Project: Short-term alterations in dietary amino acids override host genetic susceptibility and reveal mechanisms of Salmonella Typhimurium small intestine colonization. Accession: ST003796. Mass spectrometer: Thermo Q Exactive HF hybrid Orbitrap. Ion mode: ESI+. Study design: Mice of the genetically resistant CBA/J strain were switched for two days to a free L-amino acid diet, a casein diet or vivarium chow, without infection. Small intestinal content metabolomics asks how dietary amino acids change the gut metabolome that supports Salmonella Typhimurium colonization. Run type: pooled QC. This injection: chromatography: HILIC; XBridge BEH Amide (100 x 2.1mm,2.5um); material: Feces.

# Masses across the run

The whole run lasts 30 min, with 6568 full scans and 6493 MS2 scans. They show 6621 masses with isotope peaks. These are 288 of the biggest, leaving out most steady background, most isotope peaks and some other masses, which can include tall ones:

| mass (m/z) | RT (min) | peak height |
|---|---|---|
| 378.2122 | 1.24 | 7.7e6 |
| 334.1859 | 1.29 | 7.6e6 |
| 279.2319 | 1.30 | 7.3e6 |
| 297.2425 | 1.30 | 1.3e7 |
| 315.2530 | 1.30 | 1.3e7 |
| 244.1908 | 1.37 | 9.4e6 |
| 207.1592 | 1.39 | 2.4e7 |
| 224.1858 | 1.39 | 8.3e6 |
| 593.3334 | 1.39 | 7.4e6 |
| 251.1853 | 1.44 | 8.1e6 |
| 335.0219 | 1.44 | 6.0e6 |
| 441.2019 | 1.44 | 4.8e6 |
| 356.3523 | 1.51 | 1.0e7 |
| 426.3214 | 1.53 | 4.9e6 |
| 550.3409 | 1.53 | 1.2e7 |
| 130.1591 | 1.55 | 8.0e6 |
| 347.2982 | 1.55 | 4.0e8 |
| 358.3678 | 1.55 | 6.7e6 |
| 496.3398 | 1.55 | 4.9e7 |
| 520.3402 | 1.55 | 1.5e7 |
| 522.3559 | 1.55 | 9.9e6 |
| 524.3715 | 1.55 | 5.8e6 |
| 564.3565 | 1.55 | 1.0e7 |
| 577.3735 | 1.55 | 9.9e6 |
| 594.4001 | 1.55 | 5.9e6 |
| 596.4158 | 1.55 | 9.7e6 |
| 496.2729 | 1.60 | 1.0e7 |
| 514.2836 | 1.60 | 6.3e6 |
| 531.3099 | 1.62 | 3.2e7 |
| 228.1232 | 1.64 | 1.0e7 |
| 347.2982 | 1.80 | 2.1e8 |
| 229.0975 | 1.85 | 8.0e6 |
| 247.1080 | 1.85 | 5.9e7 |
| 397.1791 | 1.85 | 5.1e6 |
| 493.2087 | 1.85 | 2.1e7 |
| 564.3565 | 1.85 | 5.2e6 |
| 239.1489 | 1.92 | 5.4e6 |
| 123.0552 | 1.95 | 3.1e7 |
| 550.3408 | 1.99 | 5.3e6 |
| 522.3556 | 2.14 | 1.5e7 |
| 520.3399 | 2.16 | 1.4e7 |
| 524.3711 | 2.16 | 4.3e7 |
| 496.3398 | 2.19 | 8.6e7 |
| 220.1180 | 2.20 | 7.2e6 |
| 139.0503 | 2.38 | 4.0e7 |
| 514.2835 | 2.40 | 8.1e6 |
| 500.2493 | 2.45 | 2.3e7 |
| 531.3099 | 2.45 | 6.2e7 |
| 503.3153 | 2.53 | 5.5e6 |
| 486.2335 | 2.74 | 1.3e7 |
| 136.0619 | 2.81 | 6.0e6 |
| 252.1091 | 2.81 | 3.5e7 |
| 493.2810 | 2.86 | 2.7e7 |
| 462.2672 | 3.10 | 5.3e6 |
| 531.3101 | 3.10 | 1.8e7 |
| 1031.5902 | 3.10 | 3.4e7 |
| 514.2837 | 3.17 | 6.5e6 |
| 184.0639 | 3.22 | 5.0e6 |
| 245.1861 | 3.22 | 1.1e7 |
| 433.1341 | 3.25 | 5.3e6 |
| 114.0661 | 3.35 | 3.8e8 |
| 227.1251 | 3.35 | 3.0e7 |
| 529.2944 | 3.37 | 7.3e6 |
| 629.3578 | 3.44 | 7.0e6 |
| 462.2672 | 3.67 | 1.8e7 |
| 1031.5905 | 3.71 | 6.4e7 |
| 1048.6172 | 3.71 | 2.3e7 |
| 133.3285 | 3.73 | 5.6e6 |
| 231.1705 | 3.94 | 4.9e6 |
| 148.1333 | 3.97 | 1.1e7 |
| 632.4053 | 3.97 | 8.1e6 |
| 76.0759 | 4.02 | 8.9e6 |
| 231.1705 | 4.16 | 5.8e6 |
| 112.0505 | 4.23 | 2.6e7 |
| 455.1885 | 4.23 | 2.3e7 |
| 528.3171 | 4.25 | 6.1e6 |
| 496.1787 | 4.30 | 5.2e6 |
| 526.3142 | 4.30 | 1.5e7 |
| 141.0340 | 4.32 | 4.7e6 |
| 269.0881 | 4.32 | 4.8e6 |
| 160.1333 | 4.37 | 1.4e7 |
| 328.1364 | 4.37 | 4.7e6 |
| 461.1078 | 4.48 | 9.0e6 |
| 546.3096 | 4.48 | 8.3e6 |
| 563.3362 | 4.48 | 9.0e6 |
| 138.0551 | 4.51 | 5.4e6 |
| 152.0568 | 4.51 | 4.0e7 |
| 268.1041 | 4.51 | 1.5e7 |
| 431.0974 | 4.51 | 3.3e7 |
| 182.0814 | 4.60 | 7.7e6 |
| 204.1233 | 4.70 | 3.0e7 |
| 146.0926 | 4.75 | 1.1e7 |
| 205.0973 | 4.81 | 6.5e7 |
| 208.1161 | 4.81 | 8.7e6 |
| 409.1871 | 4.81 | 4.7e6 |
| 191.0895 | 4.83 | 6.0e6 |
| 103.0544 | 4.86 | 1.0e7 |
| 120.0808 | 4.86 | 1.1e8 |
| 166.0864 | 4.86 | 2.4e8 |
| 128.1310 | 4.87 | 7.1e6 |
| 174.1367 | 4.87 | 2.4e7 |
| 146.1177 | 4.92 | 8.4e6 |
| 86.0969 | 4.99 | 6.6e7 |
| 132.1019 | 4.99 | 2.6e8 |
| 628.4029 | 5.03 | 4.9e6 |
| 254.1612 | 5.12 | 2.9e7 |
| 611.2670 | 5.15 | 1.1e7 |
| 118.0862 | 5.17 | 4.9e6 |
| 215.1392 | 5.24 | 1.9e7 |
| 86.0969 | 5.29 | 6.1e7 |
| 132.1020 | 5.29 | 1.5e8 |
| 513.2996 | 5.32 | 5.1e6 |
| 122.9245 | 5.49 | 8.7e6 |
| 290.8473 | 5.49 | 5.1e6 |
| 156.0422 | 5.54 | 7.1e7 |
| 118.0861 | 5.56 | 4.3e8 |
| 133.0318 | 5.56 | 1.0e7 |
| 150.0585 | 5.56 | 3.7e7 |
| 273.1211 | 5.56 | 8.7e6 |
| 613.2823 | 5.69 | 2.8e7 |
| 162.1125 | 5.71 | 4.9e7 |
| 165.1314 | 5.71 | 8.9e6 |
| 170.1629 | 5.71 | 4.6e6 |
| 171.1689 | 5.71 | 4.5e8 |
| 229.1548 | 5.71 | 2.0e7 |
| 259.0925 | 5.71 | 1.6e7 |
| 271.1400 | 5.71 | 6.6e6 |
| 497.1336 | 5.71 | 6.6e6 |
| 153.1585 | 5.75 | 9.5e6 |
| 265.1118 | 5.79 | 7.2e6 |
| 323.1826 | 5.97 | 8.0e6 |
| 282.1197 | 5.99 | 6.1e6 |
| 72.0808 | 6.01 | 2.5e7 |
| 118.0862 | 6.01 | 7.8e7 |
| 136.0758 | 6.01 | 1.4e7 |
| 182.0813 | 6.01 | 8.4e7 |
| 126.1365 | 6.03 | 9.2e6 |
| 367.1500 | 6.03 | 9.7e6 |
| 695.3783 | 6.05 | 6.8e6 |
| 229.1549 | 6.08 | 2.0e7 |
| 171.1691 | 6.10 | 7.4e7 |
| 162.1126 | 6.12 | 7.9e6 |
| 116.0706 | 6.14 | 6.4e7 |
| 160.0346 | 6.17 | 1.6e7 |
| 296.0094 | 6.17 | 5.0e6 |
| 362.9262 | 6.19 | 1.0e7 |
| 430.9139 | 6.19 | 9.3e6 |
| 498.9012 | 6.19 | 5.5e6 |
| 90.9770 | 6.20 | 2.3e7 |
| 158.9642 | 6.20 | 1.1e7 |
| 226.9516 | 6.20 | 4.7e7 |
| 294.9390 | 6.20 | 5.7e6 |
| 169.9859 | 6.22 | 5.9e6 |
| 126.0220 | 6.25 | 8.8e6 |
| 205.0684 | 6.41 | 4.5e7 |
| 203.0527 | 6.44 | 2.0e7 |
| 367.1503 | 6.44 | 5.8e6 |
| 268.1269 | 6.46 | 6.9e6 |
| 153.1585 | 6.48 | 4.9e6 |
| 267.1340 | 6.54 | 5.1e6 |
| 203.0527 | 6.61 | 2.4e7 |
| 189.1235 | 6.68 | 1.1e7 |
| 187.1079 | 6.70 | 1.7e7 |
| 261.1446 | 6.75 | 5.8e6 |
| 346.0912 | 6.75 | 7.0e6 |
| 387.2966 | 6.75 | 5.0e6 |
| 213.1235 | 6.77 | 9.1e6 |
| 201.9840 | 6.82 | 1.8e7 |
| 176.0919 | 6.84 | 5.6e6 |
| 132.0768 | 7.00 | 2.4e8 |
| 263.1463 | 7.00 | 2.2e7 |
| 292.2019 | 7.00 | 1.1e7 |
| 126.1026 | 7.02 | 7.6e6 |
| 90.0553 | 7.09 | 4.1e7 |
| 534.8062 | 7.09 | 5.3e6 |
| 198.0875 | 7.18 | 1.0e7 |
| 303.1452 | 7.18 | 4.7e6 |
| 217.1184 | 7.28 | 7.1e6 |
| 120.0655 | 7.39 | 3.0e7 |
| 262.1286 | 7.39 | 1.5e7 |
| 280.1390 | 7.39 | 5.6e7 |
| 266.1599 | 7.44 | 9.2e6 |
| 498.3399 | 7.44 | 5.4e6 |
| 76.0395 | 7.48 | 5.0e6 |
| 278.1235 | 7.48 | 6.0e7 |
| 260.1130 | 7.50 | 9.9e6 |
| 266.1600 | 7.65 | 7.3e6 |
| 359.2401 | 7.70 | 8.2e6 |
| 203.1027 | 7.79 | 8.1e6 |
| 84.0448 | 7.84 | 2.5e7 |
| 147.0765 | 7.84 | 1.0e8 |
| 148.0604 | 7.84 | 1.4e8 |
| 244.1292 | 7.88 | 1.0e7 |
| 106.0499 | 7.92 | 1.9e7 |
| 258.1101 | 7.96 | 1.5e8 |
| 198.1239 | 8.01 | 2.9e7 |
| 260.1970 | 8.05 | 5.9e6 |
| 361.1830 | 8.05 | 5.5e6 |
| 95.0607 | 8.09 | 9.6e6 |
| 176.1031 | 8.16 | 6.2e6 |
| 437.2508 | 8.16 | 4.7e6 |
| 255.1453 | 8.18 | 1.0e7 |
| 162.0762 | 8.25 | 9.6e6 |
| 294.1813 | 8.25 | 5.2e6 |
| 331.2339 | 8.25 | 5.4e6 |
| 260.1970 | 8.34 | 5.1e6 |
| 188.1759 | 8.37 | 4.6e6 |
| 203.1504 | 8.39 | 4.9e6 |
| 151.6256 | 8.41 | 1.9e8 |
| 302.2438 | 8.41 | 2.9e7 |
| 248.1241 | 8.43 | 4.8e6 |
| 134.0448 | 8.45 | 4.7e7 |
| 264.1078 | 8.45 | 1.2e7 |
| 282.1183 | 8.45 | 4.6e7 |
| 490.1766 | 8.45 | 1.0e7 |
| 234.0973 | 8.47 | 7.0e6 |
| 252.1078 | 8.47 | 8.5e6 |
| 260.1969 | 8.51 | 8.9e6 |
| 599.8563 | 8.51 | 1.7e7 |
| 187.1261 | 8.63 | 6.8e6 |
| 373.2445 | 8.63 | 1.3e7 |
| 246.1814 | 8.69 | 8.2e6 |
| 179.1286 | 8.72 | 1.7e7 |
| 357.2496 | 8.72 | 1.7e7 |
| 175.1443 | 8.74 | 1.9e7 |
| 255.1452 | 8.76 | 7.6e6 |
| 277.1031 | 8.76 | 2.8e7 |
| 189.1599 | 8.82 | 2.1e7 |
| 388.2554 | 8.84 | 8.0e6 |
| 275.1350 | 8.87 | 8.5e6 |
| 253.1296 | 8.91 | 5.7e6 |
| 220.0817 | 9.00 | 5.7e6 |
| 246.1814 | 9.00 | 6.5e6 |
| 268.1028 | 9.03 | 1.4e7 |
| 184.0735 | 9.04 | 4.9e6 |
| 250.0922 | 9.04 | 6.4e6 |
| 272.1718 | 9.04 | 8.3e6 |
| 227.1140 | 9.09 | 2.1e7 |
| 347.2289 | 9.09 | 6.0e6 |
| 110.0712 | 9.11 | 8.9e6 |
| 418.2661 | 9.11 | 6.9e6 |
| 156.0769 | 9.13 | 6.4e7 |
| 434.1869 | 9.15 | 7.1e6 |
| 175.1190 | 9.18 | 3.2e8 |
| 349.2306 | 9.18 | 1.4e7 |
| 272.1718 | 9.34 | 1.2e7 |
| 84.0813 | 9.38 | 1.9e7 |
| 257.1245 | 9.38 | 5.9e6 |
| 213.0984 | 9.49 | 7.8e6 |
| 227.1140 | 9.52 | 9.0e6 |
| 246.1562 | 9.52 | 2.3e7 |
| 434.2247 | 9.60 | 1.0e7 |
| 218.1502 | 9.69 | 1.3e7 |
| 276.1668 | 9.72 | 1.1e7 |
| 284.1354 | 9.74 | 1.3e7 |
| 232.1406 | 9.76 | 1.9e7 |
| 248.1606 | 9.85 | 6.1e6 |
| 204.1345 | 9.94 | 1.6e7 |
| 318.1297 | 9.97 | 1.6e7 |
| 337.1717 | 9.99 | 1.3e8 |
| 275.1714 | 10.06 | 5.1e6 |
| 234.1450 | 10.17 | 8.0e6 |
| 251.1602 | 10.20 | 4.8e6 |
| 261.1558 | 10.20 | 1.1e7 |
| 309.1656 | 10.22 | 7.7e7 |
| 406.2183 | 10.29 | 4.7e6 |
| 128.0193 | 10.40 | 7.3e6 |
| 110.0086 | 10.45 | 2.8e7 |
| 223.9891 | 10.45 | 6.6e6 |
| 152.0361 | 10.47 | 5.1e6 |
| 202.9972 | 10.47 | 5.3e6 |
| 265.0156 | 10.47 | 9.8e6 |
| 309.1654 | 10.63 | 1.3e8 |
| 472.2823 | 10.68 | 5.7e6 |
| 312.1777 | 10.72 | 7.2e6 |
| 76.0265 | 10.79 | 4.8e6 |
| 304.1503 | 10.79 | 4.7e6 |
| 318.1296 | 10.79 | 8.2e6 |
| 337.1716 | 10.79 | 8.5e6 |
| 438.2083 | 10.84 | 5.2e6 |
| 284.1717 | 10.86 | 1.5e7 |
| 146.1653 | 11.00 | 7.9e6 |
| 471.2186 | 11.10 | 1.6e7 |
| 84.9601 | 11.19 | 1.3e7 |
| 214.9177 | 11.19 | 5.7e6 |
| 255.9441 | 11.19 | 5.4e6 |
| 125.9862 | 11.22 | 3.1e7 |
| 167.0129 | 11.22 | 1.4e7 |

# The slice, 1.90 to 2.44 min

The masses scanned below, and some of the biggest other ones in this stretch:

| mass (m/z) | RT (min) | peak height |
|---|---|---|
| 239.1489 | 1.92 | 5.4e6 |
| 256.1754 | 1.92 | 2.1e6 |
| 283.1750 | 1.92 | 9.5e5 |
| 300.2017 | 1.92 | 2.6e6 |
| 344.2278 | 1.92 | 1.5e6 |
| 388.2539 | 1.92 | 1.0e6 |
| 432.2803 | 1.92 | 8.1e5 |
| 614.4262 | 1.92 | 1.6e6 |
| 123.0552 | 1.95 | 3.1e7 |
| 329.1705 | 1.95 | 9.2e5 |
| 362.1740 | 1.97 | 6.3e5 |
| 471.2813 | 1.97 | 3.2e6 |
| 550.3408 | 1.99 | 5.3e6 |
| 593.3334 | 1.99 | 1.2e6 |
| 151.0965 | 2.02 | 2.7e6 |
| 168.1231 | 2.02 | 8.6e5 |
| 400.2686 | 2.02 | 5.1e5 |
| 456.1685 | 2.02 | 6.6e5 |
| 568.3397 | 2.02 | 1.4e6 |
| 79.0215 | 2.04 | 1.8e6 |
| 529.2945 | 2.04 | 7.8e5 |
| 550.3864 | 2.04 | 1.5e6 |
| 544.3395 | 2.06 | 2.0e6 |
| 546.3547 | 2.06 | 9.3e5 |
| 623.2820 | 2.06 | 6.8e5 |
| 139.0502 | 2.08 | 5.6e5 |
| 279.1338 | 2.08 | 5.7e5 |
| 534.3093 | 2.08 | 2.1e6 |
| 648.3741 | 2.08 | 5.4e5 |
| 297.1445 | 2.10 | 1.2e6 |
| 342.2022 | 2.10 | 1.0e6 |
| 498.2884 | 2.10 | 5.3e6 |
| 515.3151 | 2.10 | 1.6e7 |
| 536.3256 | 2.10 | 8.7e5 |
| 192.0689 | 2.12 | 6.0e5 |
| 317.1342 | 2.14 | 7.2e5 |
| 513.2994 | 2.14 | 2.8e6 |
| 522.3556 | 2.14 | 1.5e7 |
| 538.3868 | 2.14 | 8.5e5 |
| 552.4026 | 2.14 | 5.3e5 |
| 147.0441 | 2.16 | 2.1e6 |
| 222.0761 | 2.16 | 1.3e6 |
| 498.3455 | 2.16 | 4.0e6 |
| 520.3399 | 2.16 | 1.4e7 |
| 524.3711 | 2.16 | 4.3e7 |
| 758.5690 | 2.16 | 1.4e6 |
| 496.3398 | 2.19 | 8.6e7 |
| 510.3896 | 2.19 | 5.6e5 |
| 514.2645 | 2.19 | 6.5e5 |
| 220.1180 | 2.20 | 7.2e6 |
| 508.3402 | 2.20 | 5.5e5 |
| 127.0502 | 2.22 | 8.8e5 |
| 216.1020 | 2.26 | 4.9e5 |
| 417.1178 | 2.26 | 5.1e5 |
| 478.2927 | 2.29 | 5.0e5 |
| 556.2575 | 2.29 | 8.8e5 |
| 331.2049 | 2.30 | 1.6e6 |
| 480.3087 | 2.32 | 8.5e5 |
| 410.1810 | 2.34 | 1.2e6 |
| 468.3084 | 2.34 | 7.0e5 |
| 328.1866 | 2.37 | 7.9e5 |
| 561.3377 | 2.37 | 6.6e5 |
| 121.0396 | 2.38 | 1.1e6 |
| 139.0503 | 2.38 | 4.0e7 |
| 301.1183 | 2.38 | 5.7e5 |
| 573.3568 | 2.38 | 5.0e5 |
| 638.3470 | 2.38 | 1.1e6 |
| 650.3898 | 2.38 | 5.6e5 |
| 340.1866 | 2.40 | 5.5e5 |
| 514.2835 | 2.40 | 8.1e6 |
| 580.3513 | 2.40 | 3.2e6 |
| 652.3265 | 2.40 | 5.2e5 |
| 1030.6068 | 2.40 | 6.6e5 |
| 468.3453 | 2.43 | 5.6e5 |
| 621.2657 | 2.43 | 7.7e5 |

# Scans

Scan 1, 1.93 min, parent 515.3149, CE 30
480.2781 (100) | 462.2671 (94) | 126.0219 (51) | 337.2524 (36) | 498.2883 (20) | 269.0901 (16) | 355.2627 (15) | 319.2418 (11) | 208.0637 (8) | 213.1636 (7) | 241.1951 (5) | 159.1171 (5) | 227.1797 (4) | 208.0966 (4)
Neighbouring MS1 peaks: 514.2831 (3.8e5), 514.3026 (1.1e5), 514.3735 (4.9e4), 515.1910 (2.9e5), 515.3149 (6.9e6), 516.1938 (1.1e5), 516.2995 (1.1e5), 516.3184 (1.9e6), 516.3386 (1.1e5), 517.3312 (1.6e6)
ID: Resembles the [M+NH4]+ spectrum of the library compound (CC(CCC(=O)O)C1CCC2C3C(O)CC4CC(NCCS(=O)(=O)O)CCC4(C)C3CCC12C, m/z 517.3306); the precursor differs by -H2. 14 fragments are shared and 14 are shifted. That gives C26H43NO6S ([M+NH4]+). The link is tentative.
Peaks:
  126.0219: C2H8NO3S+
  159.1171: C12H15+
  213.1636: C16H21+
  355.2627: C24H35O2+
  462.2671: C26H40NO4S+
  480.2781: C26H42NO5S+
  498.2883: C26H44NO6S+

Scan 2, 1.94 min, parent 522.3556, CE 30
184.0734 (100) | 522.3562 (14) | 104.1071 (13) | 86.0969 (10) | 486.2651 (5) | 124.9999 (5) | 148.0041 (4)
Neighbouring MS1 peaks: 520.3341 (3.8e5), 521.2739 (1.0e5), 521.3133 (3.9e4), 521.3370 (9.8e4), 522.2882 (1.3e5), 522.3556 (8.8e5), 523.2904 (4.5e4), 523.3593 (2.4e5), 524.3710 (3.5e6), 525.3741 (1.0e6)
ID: [M+H]+ of LPC 18:1, C26H52NO7P (rule-based lipid annotation).
Peaks:
  86.0969: C5H12N+
  104.1071: C5H14NO+
  124.9999: C2H6O4P+
  184.0734: C5H15NO4P+
  522.3562: C26H53NO7P+ (precursor)

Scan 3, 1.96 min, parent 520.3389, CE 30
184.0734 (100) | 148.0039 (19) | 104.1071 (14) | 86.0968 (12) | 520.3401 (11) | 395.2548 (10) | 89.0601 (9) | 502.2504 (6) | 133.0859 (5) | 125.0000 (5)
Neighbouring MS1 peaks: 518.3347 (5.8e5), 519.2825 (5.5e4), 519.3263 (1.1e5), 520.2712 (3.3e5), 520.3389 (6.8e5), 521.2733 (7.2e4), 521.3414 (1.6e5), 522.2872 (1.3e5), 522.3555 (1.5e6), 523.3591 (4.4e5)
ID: Fragments are those of a lysophosphatidylcholine. Mass fits LPC 18:2, C26H50NO7P, as [M+H]+.
Peaks:
  86.0968: C5H12N+
  104.1071: C5H14NO+
  125.0000: C2H6O4P+
  184.0734: C5H15NO4P+
  520.3401: C26H51NO7P+ (precursor)

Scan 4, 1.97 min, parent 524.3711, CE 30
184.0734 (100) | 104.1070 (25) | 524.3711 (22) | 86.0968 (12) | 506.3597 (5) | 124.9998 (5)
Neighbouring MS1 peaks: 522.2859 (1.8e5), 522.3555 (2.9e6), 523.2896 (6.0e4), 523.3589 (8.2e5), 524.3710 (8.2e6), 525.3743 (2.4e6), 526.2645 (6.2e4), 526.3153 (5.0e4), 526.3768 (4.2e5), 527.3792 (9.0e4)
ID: LPC 18:0, C26H54NO7P, [M+H]+; lysophosphatidylcholine by its class-specific fragments.
Peaks:
  86.0968: C5H12N+
  104.1070: C5H14NO+
  124.9998: C2H6O4P+
  184.0734: C5H15NO4P+
  506.3597: C26H53NO6P+
  524.3711: C26H55NO7P+ (precursor)

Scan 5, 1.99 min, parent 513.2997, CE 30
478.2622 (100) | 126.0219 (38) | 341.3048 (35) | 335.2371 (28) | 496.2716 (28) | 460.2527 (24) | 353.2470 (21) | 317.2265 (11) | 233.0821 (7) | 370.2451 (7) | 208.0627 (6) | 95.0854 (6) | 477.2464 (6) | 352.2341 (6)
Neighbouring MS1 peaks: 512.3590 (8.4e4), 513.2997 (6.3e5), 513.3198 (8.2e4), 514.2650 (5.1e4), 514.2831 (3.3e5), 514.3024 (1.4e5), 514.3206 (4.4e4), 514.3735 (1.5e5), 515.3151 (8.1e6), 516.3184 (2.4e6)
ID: Ion C26H45N2O6S+, likely [M+NH4]+ of C26H41NO6S; structure open. (p = 0.94). Class: Steroids and steroid derivatives.
Peaks:
  95.0854: C7H11+
  126.0219: C2H8NO3S+
  341.3048: C21H41O3+
  460.2527: C26H38NO4S+
  478.2622: C26H40NO5S+

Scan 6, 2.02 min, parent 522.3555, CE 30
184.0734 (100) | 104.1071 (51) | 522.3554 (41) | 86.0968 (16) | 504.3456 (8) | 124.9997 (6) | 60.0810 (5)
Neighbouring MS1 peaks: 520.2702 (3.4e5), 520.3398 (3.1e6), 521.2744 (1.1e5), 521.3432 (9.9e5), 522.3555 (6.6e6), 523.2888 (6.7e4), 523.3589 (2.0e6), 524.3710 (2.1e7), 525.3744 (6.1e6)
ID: LPC 18:1, C26H52NO7P, [M+H]+; lysophosphatidylcholine by its class-specific fragments.
Peaks:
  60.0810: C3H10N+
  86.0968: C5H12N+
  104.1071: C5H14NO+
  124.9997: C2H6O4P+
  184.0734: C5H15NO4P+
  504.3456: C26H51NO6P+
  522.3554: C26H53NO7P+ (precursor)

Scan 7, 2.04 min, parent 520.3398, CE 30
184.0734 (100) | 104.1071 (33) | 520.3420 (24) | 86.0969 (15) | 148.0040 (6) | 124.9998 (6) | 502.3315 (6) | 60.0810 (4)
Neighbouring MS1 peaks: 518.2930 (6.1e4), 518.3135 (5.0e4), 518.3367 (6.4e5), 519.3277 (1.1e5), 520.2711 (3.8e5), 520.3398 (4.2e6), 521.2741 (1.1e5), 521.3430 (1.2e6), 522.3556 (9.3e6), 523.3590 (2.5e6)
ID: [M+H]+ of LPC 18:2, C26H50NO7P (rule-based lipid annotation).
Peaks:
  60.0810: C3H10N+
  86.0969: C5H12N+
  104.1071: C5H14NO+
  124.9998: C2H6O4P+
  184.0734: C5H15NO4P+
  520.3420: C26H51NO7P+ (precursor)

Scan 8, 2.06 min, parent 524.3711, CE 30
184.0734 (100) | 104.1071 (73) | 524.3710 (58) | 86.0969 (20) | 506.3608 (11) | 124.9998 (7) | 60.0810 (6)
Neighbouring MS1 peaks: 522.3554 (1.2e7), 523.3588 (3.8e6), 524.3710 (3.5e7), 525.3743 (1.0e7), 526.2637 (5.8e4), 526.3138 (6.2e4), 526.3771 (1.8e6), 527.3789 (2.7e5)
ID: LPC 18:0, C26H54NO7P, [M+H]+; lysophosphatidylcholine by its class-specific fragments.
Peaks:
  60.0810: C3H10N+
  86.0969: C5H12N+
  104.1071: C5H14NO+
  124.9998: C2H6O4P+
  184.0734: C5H15NO4P+
  506.3608: C26H53NO6P+
  524.3710: C26H55NO7P+ (precursor)

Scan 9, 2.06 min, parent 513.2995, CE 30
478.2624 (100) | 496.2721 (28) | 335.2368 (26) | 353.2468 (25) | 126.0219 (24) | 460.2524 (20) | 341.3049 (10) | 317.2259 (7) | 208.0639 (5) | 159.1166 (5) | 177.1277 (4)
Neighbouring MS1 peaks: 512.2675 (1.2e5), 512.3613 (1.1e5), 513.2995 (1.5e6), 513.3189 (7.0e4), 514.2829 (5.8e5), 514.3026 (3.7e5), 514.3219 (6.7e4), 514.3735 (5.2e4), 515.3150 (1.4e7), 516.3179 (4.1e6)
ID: Ion C26H45N2O6S+, likely [M+NH4]+ of C26H41NO6S; structure open. (p = 0.96). Class: Steroids and steroid derivatives.
Peaks:
  126.0219: C2H8NO3S+
  159.1166: C12H15+
  177.1277: C12H17O+
  208.0639: C7H14NO4S+
  341.3049: C21H41O3+
  353.2468: C16H37N2O4S+
  460.2524: C26H38NO4S+
  478.2624: C26H40NO5S+
  496.2721: C26H42NO6S+

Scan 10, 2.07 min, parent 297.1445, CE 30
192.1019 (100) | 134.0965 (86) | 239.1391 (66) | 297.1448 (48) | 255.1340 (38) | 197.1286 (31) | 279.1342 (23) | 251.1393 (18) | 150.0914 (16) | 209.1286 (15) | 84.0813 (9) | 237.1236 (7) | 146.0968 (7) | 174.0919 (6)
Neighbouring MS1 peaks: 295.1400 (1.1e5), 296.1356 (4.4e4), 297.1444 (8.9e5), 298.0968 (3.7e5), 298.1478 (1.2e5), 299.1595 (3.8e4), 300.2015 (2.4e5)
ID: Ion C14H21N2O5+, likely [M+H]+ of C14H20N2O5; structure open. (p = 0.98). Class: Carboxylic acids and derivatives.
Structure candidates for C14H20N2O5 [M+H]+, most likely first:
  CC(=O)NC(CCCCn1cccc1C(=O)CO)C(=O)O (in silico) 0.11
  CC(=O)NC(CCCCn1c(C=O)ccc1CO)C(=O)O (in silico) 0.03
  other 0.86
Peaks:
  84.0813: C5H10N+
  134.0965: C9H12N+
  146.0968: C10H12N+
  150.0914: C9H12NO+
  174.0919: C11H12NO+
  192.1019: C11H14NO2+
  197.1286: C10H17N2O2+
  209.1286: C11H17N2O2+
  237.1236: C12H17N2O3+
  239.1391: C12H19N2O3+
  251.1393: C13H19N2O3+
  255.1340: C12H19N2O4+
  279.1342: C14H19N2O4+
  297.1448: C14H21N2O5+ (precursor)

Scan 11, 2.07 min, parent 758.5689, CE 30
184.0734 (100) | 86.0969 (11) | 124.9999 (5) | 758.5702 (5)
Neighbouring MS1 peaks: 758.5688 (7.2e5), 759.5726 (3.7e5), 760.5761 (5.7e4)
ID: [M+H]+ of PC 34:2, C42H80NO8P. (p = 0.98).
Peaks:
  86.0969: C5H12N+
  124.9999: C2H6O4P+
  184.0734: C5H15NO4P+
  758.5702: C42H81NO8P+ (precursor)

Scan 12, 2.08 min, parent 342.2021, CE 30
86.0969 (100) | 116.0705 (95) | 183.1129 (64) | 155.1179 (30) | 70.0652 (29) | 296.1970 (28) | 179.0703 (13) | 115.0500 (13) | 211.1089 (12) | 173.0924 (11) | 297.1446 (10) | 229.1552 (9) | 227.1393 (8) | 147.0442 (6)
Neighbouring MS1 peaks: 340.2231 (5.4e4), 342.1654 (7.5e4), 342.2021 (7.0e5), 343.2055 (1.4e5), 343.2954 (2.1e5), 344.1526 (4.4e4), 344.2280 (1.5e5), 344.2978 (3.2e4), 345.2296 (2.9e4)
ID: Ion C16H28N3O5+, likely [M+H]+ of C16H27N3O5; structure open. (p = 0.91).
Peaks:
  70.0652: C4H8N+
  86.0969: C5H12N+
  115.0500: C4H7N2O2+
  116.0705: C5H10NO2+
  147.0442: C9H7O2+
  155.1179: C8H15N2O+
  173.0924: C7H13N2O3+
  179.0703: C10H11O3+
  183.1129: C9H15N2O2+
  211.1089: C10H15N2O3+
  227.1393: C11H19N2O3+
  229.1552: C11H21N2O3+
  296.1970: C15H26N3O3+
  297.1446: C14H21N2O5+

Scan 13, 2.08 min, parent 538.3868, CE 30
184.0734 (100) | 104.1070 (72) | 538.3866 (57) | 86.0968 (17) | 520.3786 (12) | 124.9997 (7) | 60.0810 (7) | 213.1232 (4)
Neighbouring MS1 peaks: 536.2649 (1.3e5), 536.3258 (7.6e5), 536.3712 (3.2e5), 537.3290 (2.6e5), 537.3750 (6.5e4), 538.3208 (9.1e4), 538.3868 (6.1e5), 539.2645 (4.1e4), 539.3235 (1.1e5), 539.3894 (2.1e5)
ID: LPC 19:0, C27H56NO7P, [M+H]+; lysophosphatidylcholine by its class-specific fragments.
Peaks:
  60.0810: C3H10N+
  86.0968: C5H12N+
  104.1070: C5H14NO+
  124.9997: C2H6O4P+
  184.0734: C5H15NO4P+
  538.3866: C27H57NO7P+ (precursor)

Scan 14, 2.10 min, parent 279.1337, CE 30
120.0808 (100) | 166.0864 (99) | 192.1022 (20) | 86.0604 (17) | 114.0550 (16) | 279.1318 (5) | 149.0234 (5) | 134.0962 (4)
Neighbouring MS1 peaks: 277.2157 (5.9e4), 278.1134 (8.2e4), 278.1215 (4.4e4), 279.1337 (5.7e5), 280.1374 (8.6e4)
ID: Elutes with scan 10, which has this ion among its fragments, so it may be a piece formed before the scan. From this scan alone: Likely 2-(2-acetamidopropanoylamino)-3-phenylpropanoic acid, CC(=O)NC(C)C(=O)NC(Cc1ccccc1)C(=O)O or a close isomer (C14H18N2O4, [M+H]+). (p = 0.73). Class: Carboxylic acids and derivatives.
Peaks:
  86.0604: C4H8NO+
  114.0550: C5H8NO2+
  120.0808: C8H10N+
  134.0962: C9H12N+
  149.0234: C8H5O3+
  166.0864: C9H12NO2+
  192.1022: C11H14NO2+
  279.1318: C14H19N2O4+ (precursor)

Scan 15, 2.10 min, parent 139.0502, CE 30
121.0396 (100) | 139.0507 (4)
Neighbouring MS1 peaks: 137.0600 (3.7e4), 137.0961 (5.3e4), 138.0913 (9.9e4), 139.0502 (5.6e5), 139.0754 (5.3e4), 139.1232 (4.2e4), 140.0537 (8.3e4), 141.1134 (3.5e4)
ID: Ion C6H7N2O2+, likely [M+H]+ of C6H6N2O2; structure open. (p = 0.91).
Structure candidates for C6H6N2O2 [M+H]+, most likely first:
  Urocanic acid, O=C(O)C=Cc1cnc[nH]1 0.41
  2-aminonicotinic acid, Nc1ncccc1C(=O)O 0.12
  Nicoxamat, O=C(NO)c1cccnc1 0.05
  other 0.42
Peaks:
  121.0396: C6H5N2O+
  139.0507: C6H7N2O2+ (precursor)

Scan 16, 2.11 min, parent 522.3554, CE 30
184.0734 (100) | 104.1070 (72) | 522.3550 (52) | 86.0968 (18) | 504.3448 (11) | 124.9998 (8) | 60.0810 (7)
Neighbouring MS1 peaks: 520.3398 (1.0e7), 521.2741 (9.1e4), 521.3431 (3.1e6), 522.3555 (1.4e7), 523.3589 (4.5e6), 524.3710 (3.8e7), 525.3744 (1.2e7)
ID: Level 3: LPC 18:1 | C26H52NO7P | [M+H]+. Double-bond position and branching are not determined.
Peaks:
  60.0810: C3H10N+
  86.0968: C5H12N+
  104.1070: C5H14NO+
  124.9998: C2H6O4P+
  184.0734: C5H15NO4P+
  504.3448: C26H51NO6P+
  522.3550: C26H53NO7P+ (precursor)

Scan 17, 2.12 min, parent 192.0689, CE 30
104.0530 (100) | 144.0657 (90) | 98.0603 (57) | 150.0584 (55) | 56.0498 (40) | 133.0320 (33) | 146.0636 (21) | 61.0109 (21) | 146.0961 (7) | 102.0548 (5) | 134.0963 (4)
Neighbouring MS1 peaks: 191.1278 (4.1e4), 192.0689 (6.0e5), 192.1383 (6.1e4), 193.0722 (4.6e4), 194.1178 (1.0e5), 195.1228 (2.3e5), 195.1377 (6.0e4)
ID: [M+H]+ of N-acetyl-dl-methionine (C7H13NO3S); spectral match. CSCCC(N=C(C)O)C(=O)O The spectrum does not separate it from CCCC(=O)NC(CS)C(=O)O. Belongs to Carboxylic acids and derivatives.
Peaks:
  56.0498: C3H6N+
  61.0109: C2H5S+
  98.0603: C5H8NO+
  102.0548: C4H8NO2+
  104.0530: C4H10NS+
  133.0320: C5H9O2S+
  144.0657: C6H10NO3+
  146.0636: C6H12NOS+
  150.0584: C5H12NO2S+

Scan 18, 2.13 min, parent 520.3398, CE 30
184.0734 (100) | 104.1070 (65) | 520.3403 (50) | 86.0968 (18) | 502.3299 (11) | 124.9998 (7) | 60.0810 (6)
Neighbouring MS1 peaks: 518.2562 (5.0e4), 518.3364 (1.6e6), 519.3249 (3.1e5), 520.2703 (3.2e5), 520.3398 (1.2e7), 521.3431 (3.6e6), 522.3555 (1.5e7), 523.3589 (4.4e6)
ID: Fragments are those of a lysophosphatidylcholine. Mass fits LPC 18:2, C26H50NO7P, as [M+H]+.
Peaks:
  60.0810: C3H10N+
  86.0968: C5H12N+
  104.1070: C5H14NO+
  124.9998: C2H6O4P+
  184.0734: C5H15NO4P+
  502.3299: C26H49NO6P+
  520.3403: C26H51NO7P+ (precursor)

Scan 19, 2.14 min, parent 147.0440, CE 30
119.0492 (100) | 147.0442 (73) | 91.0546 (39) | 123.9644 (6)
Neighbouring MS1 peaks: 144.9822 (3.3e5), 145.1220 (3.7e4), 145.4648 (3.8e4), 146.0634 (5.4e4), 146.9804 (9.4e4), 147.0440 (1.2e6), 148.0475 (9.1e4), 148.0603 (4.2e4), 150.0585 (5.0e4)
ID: Ion formula C9H7O2+; adduct and structure open. Possibly formed in the source. (p = 1.00).
Peaks:
  91.0546: C7H7+
  119.0492: C8H7O+
  147.0442: C9H7O2+ (precursor)

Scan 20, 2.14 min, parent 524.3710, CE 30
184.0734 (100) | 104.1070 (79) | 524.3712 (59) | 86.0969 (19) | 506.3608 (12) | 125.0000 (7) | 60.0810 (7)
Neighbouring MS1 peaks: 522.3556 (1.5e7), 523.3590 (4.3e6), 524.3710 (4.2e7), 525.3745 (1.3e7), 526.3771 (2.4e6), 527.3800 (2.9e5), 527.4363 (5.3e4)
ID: [M+H]+ of LPC 18:0, C26H54NO7P (rule-based lipid annotation).
Peaks:
  60.0810: C3H10N+
  86.0969: C5H12N+
  104.1070: C5H14NO+
  125.0000: C2H6O4P+
  184.0734: C5H15NO4P+
  506.3608: C26H53NO6P+
  524.3712: C26H55NO7P+ (precursor)

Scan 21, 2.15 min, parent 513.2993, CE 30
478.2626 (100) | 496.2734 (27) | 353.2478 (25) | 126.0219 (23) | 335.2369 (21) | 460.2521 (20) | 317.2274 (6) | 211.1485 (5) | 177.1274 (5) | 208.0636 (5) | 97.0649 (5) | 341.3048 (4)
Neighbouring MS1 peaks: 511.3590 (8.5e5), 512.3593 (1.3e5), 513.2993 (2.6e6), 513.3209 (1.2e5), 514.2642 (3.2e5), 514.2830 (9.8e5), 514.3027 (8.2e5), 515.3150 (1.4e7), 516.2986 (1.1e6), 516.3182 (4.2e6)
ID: Ion C26H45N2O6S+, likely [M+NH4]+ of C26H41NO6S; structure open. (p = 0.96).
Structure candidates for C26H41NO6S [M+NH4]+, most likely first:
  CC(CCC(=O)NCCS(=O)(=O)O)C1CCC2C3C(O)CC4=CC(=O)CCC4(C)C3CCC12C 0.10
  other 0.90
Peaks:
  97.0649: C6H9O+
  126.0219: C2H8NO3S+
  177.1274: C12H17O+
  208.0636: C7H14NO4S+
  211.1485: C16H19+
  317.2274: C24H29+
  341.3048: C21H41O3+
  460.2521: C26H38NO4S+
  478.2626: C26H40NO5S+
  496.2734: C26H42NO6S+

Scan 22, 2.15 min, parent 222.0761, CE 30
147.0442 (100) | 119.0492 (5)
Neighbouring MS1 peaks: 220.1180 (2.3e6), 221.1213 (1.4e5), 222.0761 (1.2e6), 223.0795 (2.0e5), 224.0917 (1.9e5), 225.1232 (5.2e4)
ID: Ion formula C11H12NO4+; adduct and structure open. (p = 0.99).
Peaks:
  119.0492: C8H7O+
  147.0442: C9H7O2+

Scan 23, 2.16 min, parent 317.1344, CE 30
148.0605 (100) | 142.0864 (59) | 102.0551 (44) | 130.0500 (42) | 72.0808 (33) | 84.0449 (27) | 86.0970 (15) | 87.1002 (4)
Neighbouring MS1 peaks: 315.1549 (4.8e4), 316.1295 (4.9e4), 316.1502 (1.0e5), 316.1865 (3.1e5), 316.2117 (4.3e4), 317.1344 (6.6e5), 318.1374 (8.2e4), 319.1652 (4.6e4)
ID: Ion C13H21N2O7+, likely [M+H]+ of C13H20N2O7; structure open. (p = 0.98). Class: Carboxylic acids and derivatives.
Structure candidates for C13H20N2O7 [M+H]+, most likely first:
  CC(=O)C(=O)NC(C(=O)NC(CCC(=O)O)C(=O)O)C(C)C (in silico) 0.12
  other 0.88
Peaks:
  72.0808: C4H10N+
  84.0449: C4H6NO+
  86.0970: C5H12N+
  102.0551: C4H8NO2+
  130.0500: C5H8NO3+
  142.0864: C7H12NO2+
  148.0605: C5H10NO4+

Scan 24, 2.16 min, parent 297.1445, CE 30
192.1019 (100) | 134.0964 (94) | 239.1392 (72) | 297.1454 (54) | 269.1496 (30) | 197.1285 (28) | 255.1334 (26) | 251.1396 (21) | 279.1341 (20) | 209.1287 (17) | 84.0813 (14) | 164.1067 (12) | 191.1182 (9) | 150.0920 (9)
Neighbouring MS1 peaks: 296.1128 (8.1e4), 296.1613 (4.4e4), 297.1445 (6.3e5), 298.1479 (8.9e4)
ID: Comes out with scan 12, whose fragments include this mass, so it may be a piece formed before the scan. Going by this scan only: Ion C14H21N2O5+, likely [M+H]+ of C14H20N2O5; structure open. (p = 0.97).
Structure candidates for C14H20N2O5 [M+H]+, most likely first:
  CC(=O)NC(CCCCn1cccc1C(=O)CO)C(=O)O (in silico) 0.11
  CC(=O)NC(CCCCn1c(C=O)ccc1CO)C(=O)O (in silico) 0.03
  other 0.86
Peaks:
  84.0813: C5H10N+
  134.0964: C9H12N+
  150.0920: C9H12NO+
  164.1067: C10H14NO+
  191.1182: C11H15N2O+
  192.1019: C11H14NO2+
  197.1285: C10H17N2O2+
  209.1287: C11H17N2O2+
  239.1392: C12H19N2O3+
  251.1396: C13H19N2O3+
  255.1334: C12H19N2O4+
  269.1496: C13H21N2O4+
  279.1341: C14H19N2O4+
  297.1454: C14H21N2O5+ (precursor)

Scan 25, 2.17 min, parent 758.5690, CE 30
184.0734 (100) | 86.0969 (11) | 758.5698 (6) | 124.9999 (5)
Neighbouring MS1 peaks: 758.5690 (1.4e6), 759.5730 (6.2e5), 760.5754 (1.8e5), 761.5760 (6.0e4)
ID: [M+H]+ of PC 34:2, C42H80NO8P. (p = 0.98).
Peaks:
  86.0969: C5H12N+
  124.9999: C2H6O4P+
  184.0734: C5H15NO4P+
  758.5698: C42H81NO8P+ (precursor)

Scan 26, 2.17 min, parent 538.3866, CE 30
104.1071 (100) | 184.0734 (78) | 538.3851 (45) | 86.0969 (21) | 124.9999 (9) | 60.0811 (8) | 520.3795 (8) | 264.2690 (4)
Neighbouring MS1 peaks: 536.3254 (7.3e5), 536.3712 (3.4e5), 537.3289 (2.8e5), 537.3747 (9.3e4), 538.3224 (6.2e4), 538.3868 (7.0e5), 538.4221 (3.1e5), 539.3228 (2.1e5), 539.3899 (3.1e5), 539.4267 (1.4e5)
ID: Fragments are those of a lysophosphatidylcholine. Mass fits LPC 19:0, C27H56NO7P, as [M+H]+.
Peaks:
  60.0811: C3H10N+
  86.0969: C5H12N+
  104.1071: C5H14NO+
  124.9999: C2H6O4P+
  184.0734: C5H15NO4P+
  264.2690: C18H34N+
  538.3851: C27H57NO7P+ (precursor)

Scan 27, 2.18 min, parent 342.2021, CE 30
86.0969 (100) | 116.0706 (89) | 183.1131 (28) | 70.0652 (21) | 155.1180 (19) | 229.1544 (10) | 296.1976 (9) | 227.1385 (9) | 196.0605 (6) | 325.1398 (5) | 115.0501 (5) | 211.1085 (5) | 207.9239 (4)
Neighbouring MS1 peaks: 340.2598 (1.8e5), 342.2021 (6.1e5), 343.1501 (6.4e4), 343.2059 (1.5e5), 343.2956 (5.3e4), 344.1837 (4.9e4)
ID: Ion C16H28N3O5+, likely [M+H]+ of C16H27N3O5; structure open. (p = 0.91).
Peaks:
  70.0652: C4H8N+
  86.0969: C5H12N+
  115.0501: C4H7N2O2+
  116.0706: C5H10NO2+
  155.1180: C8H15N2O+
  183.1131: C9H15N2O2+
  196.0605: C9H10NO4+
  211.1085: C10H15N2O3+
  227.1385: C11H19N2O3+
  229.1544: C11H21N2O3+
  296.1976: C15H26N3O3+

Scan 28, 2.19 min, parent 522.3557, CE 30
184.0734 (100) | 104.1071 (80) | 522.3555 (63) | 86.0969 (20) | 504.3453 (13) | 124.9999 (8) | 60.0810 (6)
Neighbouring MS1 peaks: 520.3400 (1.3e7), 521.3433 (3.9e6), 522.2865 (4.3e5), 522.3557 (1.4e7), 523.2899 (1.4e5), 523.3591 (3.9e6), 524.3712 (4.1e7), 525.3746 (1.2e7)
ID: lysophosphatidylcholine; LPC 18:1; C26H52NO7P; [M+H]+.
Peaks:
  60.0810: C3H10N+
  86.0969: C5H12N+
  104.1071: C5H14NO+
  124.9999: C2H6O4P+
  184.0734: C5H15NO4P+
  504.3453: C26H51NO6P+
  522.3555: C26H53NO7P+ (precursor)

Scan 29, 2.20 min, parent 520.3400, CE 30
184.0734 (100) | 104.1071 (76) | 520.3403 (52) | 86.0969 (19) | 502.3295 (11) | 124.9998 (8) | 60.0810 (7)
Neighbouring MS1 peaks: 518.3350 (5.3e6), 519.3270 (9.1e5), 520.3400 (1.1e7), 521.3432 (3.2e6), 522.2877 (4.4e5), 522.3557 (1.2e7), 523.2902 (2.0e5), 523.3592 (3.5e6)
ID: lysophosphatidylcholine; LPC 18:2; C26H50NO7P; [M+H]+.
Peaks:
  60.0810: C3H10N+
  86.0969: C5H12N+
  104.1071: C5H14NO+
  124.9998: C2H6O4P+
  184.0734: C5H15NO4P+
  502.3295: C26H49NO6P+
  520.3403: C26H51NO7P+ (precursor)

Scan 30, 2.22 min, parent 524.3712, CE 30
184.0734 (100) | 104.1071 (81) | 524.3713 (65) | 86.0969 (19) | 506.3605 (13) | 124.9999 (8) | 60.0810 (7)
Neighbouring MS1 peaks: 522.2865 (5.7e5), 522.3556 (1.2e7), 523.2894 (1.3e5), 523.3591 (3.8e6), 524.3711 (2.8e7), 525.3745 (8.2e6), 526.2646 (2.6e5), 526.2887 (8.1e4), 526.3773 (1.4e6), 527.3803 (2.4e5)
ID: Fragments are those of a lysophosphatidylcholine. Mass fits LPC 18:0, C26H54NO7P, as [M+H]+.
Peaks:
  60.0810: C3H10N+
  86.0969: C5H12N+
  104.1071: C5H14NO+
  124.9999: C2H6O4P+
  184.0734: C5H15NO4P+
  506.3605: C26H53NO6P+
  524.3713: C26H55NO7P+ (precursor)

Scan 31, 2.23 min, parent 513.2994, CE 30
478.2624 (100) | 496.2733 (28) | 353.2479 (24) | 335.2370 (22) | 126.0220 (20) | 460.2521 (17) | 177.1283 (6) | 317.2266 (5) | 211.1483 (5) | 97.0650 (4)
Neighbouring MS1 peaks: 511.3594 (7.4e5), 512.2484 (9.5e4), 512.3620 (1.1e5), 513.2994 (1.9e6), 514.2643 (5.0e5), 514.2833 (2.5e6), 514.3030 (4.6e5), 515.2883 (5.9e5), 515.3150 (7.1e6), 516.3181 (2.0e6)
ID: Ion C26H45N2O6S+, likely [M+NH4]+ of C26H41NO6S; structure open. (p = 0.96).
Peaks:
  97.0650: C6H9O+
  126.0220: C2H8NO3S+
  177.1283: C12H17O+
  211.1483: C16H19+
  460.2521: C26H38NO4S+
  478.2624: C26H40NO5S+
  496.2733: C26H42NO6S+

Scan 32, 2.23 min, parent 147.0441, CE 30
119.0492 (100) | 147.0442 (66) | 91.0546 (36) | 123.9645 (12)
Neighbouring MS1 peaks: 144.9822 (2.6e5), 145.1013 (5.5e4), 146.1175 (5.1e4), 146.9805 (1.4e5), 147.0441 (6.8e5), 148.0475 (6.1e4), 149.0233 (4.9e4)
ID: Elutes with scan 22, which has this ion among its fragments, so it may be a piece formed before the scan. Going by this scan only: Ion formula C9H7O2+; adduct and structure open. (p = 1.00).
Peaks:
  91.0546: C7H7+
  119.0492: C8H7O+
  147.0442: C9H7O2+ (precursor)

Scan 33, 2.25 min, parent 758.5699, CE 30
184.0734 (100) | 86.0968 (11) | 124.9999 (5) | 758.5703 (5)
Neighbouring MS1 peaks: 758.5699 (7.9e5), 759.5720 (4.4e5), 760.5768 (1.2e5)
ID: [M+H]+ of PC 34:2, C42H80NO8P. (p = 0.98).
Peaks:
  86.0968: C5H12N+
  124.9999: C2H6O4P+
  184.0734: C5H15NO4P+
  758.5703: C42H81NO8P+ (precursor)

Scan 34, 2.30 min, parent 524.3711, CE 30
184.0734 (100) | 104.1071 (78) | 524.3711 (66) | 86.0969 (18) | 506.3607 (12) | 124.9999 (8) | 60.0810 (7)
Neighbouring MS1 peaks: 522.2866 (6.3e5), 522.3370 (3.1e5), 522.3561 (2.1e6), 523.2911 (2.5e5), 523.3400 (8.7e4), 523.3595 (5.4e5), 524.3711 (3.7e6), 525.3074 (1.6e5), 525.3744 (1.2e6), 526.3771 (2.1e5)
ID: lysophosphatidylcholine; LPC 18:0; C26H54NO7P; [M+H]+.
Peaks:
  60.0810: C3H10N+
  86.0969: C5H12N+
  104.1071: C5H14NO+
  124.9999: C2H6O4P+
  184.0734: C5H15NO4P+
  506.3607: C26H53NO6P+
  524.3711: C26H55NO7P+ (precursor)

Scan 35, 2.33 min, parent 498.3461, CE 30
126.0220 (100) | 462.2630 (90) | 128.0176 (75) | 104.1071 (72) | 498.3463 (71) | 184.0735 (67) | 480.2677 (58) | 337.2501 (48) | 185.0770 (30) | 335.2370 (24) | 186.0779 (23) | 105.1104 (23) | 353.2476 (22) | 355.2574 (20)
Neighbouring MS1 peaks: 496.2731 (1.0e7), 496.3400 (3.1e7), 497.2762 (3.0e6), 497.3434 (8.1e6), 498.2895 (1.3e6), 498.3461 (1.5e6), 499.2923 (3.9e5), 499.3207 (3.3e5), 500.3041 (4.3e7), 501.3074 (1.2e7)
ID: Tentative composition C24H51NO7P+. What was isolated is the M+2 isotope of that ion. The spectrum may be mixed.

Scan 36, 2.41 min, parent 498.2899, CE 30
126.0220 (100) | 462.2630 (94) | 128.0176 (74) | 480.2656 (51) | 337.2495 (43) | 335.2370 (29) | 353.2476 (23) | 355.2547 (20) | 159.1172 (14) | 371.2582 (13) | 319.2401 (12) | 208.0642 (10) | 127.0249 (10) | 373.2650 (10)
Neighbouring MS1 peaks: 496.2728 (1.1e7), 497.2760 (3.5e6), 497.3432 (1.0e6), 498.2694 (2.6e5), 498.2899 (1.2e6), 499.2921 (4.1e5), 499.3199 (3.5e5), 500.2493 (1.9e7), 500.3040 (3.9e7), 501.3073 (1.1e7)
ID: This mass peaks at the same time as that of scan 1, and the two masses fit one molecule, C26H43NO6S, as [M+NH4]+ there and [M+H]+ here. From this scan alone: Small ions: 159.1172 C12H15+. No formula scored well. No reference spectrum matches.

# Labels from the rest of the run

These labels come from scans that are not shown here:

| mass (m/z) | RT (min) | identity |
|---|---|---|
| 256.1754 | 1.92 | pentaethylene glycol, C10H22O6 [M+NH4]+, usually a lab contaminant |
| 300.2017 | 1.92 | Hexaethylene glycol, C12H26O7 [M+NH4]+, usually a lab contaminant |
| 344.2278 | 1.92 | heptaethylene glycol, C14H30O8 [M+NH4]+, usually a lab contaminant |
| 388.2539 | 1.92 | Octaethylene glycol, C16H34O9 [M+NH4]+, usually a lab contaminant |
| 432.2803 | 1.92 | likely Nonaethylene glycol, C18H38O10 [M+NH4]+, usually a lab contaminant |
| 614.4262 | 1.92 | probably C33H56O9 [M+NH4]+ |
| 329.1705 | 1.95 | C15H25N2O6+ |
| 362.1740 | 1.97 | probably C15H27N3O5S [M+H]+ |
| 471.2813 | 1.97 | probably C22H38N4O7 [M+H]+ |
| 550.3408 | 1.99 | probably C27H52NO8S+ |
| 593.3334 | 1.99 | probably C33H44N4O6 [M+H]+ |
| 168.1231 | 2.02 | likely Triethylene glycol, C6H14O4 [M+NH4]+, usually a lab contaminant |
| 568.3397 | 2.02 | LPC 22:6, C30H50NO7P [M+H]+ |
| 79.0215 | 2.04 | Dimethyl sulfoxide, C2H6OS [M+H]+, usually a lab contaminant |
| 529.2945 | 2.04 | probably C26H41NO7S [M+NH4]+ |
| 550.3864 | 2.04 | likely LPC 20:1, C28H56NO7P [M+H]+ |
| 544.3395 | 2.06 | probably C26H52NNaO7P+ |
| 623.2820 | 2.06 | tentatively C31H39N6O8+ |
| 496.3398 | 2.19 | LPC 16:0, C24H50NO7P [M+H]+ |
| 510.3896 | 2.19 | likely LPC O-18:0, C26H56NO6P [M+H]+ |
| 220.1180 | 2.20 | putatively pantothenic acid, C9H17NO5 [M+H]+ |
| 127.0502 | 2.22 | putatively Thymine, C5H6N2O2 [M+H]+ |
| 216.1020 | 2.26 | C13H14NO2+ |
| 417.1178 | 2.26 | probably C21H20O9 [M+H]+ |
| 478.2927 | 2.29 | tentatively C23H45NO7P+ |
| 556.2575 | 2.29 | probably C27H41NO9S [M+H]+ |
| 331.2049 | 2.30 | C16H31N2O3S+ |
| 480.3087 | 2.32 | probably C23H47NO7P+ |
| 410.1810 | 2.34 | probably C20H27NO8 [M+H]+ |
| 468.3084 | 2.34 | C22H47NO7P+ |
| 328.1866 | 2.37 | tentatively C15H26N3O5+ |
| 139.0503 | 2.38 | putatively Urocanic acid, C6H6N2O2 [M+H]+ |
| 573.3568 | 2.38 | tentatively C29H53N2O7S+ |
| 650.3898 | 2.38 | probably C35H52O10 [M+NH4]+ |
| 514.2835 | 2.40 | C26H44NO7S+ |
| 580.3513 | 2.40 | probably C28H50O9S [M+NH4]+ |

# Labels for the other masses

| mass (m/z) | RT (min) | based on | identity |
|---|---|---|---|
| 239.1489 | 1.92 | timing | probably [M+H]+ of the molecule that gives 256.1754 (pentaethylene glycol), usually a lab contaminant |
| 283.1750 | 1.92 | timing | probably [M+H]+ of the molecule that gives 300.2017 (Hexaethylene glycol), usually a lab contaminant |
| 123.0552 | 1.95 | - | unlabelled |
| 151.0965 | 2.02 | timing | probably [M+H]+ of the molecule that gives 168.1231 (likely Triethylene glycol), usually a lab contaminant |
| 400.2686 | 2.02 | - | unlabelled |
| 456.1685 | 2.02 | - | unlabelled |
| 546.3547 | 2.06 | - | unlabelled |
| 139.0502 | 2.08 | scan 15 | probably C6H6N2O2 [M+H]+ |
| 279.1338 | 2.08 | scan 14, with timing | likely 2-(2-acetamidopropanoylamino)-3-phenylpropanoic acid or an isomer, C14H18N2O4 [M+H]+, though it may just be an in-source fragment of the molecule that gives 297.1445 (C14H20N2O5) |
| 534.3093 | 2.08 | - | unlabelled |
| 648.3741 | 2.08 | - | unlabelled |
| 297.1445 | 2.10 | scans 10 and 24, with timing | C14H21N2O5+, probably an in-source fragment of the molecule that gives 342.2022 (C16H27N3O5) |
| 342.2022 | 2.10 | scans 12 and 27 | probably C16H27N3O5 [M+H]+ |
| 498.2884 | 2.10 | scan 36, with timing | probably [M+H]+ of the molecule that gives 515.3151 (C26H43NO6S) |
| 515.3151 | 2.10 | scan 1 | probably C26H43NO6S [M+NH4]+ |
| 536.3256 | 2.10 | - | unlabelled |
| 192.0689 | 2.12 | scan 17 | putatively N-acetyl-dl-methionine or an isomer, C7H13NO3S [M+H]+ |
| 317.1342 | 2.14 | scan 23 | probably C13H20N2O7 [M+H]+ |
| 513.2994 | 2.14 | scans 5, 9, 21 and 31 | probably C26H41NO6S [M+NH4]+ |
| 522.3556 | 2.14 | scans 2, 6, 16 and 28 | LPC 18:1, C26H52NO7P [M+H]+ |
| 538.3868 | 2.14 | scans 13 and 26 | LPC 19:0, C27H56NO7P [M+H]+ |
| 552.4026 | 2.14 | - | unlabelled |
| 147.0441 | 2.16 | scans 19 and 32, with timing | C9H7O2+, probably an in-source fragment of the molecule that gives 222.0761 (C11H12NO4+) |
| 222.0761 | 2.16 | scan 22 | C11H12NO4+ |
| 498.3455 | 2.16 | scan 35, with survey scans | probably an isotope peak of 496.3398 |
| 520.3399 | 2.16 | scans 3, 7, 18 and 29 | LPC 18:2, C26H50NO7P [M+H]+ |
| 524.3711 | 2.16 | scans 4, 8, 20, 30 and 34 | LPC 18:0, C26H54NO7P [M+H]+ |
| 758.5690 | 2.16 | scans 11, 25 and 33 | PC 34:2, C42H80NO8P [M+H]+ |
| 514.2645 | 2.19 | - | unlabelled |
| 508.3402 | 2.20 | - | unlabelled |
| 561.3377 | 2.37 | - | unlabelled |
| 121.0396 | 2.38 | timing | probably [M+H-H2O]+ of the molecule that gives 139.0503 (putatively Urocanic acid) |
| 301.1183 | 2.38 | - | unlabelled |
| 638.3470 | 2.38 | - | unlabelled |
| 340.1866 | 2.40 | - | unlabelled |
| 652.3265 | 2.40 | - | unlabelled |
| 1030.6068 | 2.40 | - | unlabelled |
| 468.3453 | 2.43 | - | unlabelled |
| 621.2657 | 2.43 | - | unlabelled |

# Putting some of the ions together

- At 1.92 min, 2 masses probably come from one molecule, Hexaethylene glycol (C12H26O7), usually a lab contaminant: 300.2017 [M+NH4]+ and 283.1750 [M+H]+.
- At 1.92 min, 2 masses probably come from one molecule, pentaethylene glycol (C10H22O6), usually a lab contaminant: 256.1754 [M+NH4]+ and 239.1489 [M+H]+.
- At 2.02 min, 2 masses probably come from one molecule, likely Triethylene glycol (C6H14O4), usually a lab contaminant: 168.1231 [M+NH4]+ and 151.0965 [M+H]+.
- At 2.10 min, 2 masses probably come from one molecule, C26H43NO6S: 515.3151 [M+NH4]+ and 498.2884 [M+H]+.
- At 2.10 min, 2 masses probably come from one molecule, C16H27N3O5: 342.2022 [M+H]+ and 297.1445 fragment.
- At 2.38 min, 2 masses probably come from one molecule, putatively Urocanic acid (C6H6N2O2): 139.0503 [M+H]+ and 121.0396 [M+H-H2O]+.